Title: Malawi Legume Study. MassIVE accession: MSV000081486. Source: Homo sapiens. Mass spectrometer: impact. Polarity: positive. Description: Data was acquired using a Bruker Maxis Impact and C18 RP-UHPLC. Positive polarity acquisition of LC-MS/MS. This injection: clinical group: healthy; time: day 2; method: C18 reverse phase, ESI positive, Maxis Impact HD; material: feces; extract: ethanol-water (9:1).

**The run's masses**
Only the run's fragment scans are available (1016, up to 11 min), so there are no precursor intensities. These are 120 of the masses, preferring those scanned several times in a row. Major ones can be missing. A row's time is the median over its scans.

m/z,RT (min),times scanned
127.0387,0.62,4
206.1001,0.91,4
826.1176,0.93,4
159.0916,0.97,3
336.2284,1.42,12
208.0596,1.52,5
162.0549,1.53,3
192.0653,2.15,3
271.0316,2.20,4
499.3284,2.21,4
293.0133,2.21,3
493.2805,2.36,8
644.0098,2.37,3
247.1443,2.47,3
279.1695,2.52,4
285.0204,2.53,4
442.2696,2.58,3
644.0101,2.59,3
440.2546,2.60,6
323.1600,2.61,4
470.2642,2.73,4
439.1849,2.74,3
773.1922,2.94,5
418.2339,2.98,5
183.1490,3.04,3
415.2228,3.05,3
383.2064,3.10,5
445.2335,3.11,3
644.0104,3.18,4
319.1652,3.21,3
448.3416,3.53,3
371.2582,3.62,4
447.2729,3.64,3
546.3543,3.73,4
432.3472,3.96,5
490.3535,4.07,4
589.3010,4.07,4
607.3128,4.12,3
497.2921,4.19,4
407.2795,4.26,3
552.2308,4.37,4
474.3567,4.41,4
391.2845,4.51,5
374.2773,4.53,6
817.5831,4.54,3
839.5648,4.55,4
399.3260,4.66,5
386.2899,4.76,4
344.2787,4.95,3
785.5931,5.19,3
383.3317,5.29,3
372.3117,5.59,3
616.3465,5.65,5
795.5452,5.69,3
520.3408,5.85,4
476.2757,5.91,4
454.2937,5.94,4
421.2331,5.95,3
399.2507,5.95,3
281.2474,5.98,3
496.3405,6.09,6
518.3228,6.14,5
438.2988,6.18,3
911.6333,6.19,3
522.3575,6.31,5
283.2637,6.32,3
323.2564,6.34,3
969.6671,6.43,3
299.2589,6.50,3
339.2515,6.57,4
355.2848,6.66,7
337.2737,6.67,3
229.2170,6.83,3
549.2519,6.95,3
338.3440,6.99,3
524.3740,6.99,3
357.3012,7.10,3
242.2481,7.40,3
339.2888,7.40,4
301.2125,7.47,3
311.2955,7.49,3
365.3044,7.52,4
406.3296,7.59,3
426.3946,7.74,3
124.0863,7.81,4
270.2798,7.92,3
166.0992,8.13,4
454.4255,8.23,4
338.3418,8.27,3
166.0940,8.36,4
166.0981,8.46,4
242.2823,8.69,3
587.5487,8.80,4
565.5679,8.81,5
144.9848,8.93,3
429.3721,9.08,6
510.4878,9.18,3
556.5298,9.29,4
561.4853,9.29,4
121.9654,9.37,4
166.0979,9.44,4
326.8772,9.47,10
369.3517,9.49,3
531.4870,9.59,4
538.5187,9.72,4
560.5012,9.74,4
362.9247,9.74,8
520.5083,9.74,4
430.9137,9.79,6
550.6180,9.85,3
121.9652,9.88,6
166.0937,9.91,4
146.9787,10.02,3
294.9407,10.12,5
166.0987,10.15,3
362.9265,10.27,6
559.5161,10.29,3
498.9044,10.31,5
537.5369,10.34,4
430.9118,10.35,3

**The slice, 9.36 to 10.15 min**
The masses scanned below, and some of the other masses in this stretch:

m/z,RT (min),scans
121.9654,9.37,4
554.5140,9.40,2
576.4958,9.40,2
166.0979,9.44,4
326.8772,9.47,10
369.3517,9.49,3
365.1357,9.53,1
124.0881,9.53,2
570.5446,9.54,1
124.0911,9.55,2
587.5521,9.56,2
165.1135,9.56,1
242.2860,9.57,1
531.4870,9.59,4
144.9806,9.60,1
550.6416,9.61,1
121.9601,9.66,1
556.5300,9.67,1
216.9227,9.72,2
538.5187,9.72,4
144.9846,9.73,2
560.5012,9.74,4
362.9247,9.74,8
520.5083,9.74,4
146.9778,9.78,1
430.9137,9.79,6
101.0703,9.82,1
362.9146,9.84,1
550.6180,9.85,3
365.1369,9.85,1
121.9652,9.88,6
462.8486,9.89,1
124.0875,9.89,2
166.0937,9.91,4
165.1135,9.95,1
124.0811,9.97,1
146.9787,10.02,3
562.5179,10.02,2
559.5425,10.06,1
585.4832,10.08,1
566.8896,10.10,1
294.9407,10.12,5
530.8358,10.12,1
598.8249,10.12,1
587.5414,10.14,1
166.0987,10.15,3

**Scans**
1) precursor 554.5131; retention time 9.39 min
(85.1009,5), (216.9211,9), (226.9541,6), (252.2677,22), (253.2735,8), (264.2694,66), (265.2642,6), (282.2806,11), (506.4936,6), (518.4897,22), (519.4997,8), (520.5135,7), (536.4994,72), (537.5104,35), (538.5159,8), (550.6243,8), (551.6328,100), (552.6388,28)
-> Composition C34H68NO4+; not identified further. This scan alone may not settle the call.

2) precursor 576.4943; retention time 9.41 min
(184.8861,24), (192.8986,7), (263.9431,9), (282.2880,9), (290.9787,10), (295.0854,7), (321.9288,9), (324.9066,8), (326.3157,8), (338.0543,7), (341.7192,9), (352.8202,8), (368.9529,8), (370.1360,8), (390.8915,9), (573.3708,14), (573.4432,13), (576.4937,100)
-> Composition C34H67NNaO4+; not identified further. This ion alone may not settle the call.

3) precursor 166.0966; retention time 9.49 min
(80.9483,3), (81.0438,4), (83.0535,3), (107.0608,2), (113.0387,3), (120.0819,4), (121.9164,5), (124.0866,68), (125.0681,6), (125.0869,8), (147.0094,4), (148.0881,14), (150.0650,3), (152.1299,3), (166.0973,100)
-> Ion C8H12N3O+, likely [M+H]+ of C8H11N3O; structure open. (p = 0.84).
Peaks: 166.0973 precursor | 150.0650 C7H8N3O+ (loss of CH4) | 148.0881 C8H10N3+ (loss of H2O) | 124.0866 C6H10N3+ (loss of C2H2O) | 81.0438 C4H5N2+ (loss of C4H7NO)
Possible structures for C8H11N3O [M+H]+ (probability): N-(2,5-dimethylpyrimidin-4-yl)acetamide, CC(=O)Nc1nc(C)ncc1C (in silico): 9% | CC(=O)Nc1cnc(C)nc1C (in silico): 4% | CC(=O)Nc1nc(C)cnc1C (in silico): 4% | not listed: 83%

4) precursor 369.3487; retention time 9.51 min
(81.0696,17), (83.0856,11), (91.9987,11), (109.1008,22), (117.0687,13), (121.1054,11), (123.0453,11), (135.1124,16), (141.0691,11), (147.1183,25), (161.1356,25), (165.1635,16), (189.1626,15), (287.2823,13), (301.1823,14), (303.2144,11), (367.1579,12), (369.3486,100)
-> Composition C27H45+; not identified further. This scan alone may not settle the call.

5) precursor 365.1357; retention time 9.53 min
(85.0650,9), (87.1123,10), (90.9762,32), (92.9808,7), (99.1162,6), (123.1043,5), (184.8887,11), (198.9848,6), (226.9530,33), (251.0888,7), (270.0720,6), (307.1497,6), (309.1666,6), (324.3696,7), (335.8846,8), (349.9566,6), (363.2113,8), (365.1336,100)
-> Tentative composition C20H22NaO5+. This scan alone may not settle the call.

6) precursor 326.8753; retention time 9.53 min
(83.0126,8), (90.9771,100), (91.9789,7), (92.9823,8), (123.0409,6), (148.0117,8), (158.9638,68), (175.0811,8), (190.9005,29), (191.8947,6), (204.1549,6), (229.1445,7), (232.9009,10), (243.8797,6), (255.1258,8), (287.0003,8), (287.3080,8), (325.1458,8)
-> Reads as inorganic or metal-containing ion. (p = 0.80)

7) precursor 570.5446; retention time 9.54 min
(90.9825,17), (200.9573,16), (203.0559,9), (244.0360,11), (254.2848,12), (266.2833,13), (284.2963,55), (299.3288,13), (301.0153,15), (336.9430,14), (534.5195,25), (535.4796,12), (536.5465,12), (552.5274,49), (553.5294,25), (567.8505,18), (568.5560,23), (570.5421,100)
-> Ion C35H72NO4+, likely [M+H]+ of C35H71NO4; structure open.

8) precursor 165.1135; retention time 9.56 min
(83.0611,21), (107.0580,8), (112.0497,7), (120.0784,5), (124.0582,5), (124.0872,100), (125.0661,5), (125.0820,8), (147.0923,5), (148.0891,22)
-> Tentative composition C8H13N4+. This scan alone may not settle the call. (p = 0.70).
Peaks: 125.0820 C5H9N4+ (loss of C3H4) | 124.0872 C6H10N3+ (loss of C2H3N) | 83.0611 C4H7N2+ (loss of C4H6N2)

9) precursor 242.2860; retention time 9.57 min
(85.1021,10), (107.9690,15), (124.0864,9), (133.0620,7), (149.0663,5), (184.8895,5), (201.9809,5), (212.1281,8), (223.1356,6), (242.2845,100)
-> Composition C16H36N+; not identified further. This scan alone may not settle the call.

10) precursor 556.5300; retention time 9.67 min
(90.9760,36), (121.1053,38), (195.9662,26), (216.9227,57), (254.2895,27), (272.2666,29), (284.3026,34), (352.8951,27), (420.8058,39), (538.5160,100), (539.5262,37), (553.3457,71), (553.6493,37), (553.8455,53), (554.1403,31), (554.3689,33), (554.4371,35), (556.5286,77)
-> Tentative composition C34H70NO4+. Much of the strong signal is not assigned to this ion.

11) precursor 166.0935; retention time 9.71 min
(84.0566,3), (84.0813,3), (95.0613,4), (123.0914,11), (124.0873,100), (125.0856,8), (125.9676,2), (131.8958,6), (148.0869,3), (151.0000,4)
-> Tentative composition C10H13O2+. What was isolated is the M+1 isotope of that ion. (p = 0.57)

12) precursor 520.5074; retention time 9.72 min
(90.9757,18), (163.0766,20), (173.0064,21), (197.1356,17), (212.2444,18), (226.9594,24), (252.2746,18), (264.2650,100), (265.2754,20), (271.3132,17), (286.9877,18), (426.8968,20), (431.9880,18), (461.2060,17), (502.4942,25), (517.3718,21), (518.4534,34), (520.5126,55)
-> Tentative composition C34H66NO2+. Much of the strong signal is not assigned to this ion.

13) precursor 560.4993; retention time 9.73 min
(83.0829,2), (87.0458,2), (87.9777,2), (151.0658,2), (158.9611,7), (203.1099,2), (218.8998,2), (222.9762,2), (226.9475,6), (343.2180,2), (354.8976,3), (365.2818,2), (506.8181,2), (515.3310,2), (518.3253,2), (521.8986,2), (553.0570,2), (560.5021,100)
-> Tentative composition C36H66NO3+. This scan alone may not settle the call.

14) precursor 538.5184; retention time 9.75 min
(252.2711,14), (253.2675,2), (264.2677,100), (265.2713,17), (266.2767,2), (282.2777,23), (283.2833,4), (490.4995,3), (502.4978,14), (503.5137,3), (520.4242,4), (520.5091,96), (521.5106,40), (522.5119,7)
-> ceramide; Cer 18:1;O2/16:0; C34H67NO3; [M+H]+.
Peaks: 520.5091 C34H66NO2+ (loss of H2O) | 502.4978 C34H64NO+ (loss of 2 H2O) | 282.2777 C18H36NO+ | 264.2677 C18H34N+

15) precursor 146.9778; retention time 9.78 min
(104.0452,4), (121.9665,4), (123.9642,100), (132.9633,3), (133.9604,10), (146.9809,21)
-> Reads as inorganic or metal-containing ion. (p = 0.80)

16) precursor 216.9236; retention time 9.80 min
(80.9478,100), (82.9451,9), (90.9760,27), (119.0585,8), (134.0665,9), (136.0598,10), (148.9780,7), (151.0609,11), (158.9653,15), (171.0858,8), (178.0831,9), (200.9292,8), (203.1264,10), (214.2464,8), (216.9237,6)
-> Reads as salt cluster ion (C2H2O4ClNa4+). (p = 0.97)

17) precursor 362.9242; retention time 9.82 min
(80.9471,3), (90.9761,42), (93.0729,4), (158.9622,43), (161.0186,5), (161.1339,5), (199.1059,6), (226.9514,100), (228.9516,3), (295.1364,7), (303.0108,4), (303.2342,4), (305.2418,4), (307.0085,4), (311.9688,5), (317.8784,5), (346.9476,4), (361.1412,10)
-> Reads as salt cluster ion. (p = 0.80)

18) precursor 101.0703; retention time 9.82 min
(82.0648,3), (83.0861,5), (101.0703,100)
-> Tentative composition C4H9N2O+. This scan alone may not settle the call.

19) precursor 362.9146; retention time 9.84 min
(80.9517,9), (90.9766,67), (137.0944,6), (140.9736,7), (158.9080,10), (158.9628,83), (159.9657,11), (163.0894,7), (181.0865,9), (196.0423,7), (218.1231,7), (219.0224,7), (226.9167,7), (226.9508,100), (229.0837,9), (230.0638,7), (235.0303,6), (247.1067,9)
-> Reads as inorganic or metal-containing ion. This scan alone may not settle the call. (p = 0.70)

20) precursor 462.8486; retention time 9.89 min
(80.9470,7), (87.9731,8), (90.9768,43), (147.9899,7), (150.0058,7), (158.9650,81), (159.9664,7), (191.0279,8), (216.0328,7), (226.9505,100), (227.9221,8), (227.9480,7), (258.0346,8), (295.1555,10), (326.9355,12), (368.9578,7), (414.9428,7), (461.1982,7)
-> Reads as inorganic or metal-containing ion. This scan alone may not settle the call. (p = 0.61)

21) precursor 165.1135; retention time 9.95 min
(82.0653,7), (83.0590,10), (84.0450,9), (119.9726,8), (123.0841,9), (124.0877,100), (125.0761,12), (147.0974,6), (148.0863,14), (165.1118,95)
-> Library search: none. Candidate ion formulas, none certain: C8H13N4+ 0.87. The first would be C8H12N4 as [M+H]+. If C8H13N4+: assigned ions: 148.0863 C8H10N3+, 124.0877 C6H10N3+, 82.0653 C5H8N+. Precursor loses NH3 to 148.0863.

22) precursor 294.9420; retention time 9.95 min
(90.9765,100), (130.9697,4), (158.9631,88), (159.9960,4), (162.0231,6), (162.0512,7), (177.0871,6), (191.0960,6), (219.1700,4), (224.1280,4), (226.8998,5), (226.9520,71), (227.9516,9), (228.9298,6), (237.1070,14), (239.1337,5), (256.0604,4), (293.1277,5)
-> Reads as salt cluster ion. (p = 0.97)

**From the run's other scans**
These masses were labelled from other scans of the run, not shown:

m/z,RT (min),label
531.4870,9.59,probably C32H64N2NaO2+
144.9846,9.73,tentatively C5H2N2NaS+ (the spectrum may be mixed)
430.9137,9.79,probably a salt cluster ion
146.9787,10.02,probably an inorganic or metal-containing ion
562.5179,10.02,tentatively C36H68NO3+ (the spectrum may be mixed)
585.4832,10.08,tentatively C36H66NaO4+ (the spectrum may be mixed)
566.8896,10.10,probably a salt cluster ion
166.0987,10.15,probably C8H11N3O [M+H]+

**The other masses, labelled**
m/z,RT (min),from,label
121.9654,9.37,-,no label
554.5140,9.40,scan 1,probably C34H68NO4+
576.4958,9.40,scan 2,probably C34H67NNaO4+
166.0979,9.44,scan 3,probably C8H11N3O [M+H]+
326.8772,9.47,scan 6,probably an inorganic or metal-containing ion
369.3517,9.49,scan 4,probably C27H45+
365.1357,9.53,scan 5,tentatively C20H22NaO5+
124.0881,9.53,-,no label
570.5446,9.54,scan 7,probably C35H71NO4 [M+H]+
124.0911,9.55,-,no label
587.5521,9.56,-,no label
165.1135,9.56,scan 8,tentatively C8H13N4+
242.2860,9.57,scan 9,probably C16H36N+
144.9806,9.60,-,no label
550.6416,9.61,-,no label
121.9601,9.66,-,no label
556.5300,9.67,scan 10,tentatively C34H70NO4+ (the spectrum may be mixed)
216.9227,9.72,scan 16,probably a salt cluster ion
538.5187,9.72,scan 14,"Cer 18:1;O2/16:0, C34H67NO3 [M+H]+"
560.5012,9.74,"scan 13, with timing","tentatively C36H66NO3+, though it may just be [M+Na]+ of the molecule that gives 538.5187 (Cer 18:1;O2/16:0)"
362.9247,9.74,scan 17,probably a salt cluster ion
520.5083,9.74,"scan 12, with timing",probably [M+H-H2O]+ of the molecule that gives 538.5187 (Cer 18:1;O2/16:0)
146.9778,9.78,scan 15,probably an inorganic or metal-containing ion
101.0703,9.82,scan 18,tentatively C4H9N2O+
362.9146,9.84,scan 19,probably an inorganic or metal-containing ion
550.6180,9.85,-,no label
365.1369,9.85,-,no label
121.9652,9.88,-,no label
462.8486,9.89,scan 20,probably an inorganic or metal-containing ion
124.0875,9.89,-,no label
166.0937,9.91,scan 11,perhaps an isotope peak of C10H13O2+
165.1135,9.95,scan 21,no label
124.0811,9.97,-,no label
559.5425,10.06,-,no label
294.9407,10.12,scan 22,probably a salt cluster ion
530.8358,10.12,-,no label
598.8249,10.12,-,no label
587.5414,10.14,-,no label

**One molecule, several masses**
- At 9.72 min, 2 masses probably come from one molecule, Cer 18:1;O2/16:0 (C34H67NO3): 538.5187 [M+H]+ and 520.5083 [M+H-H2O]+.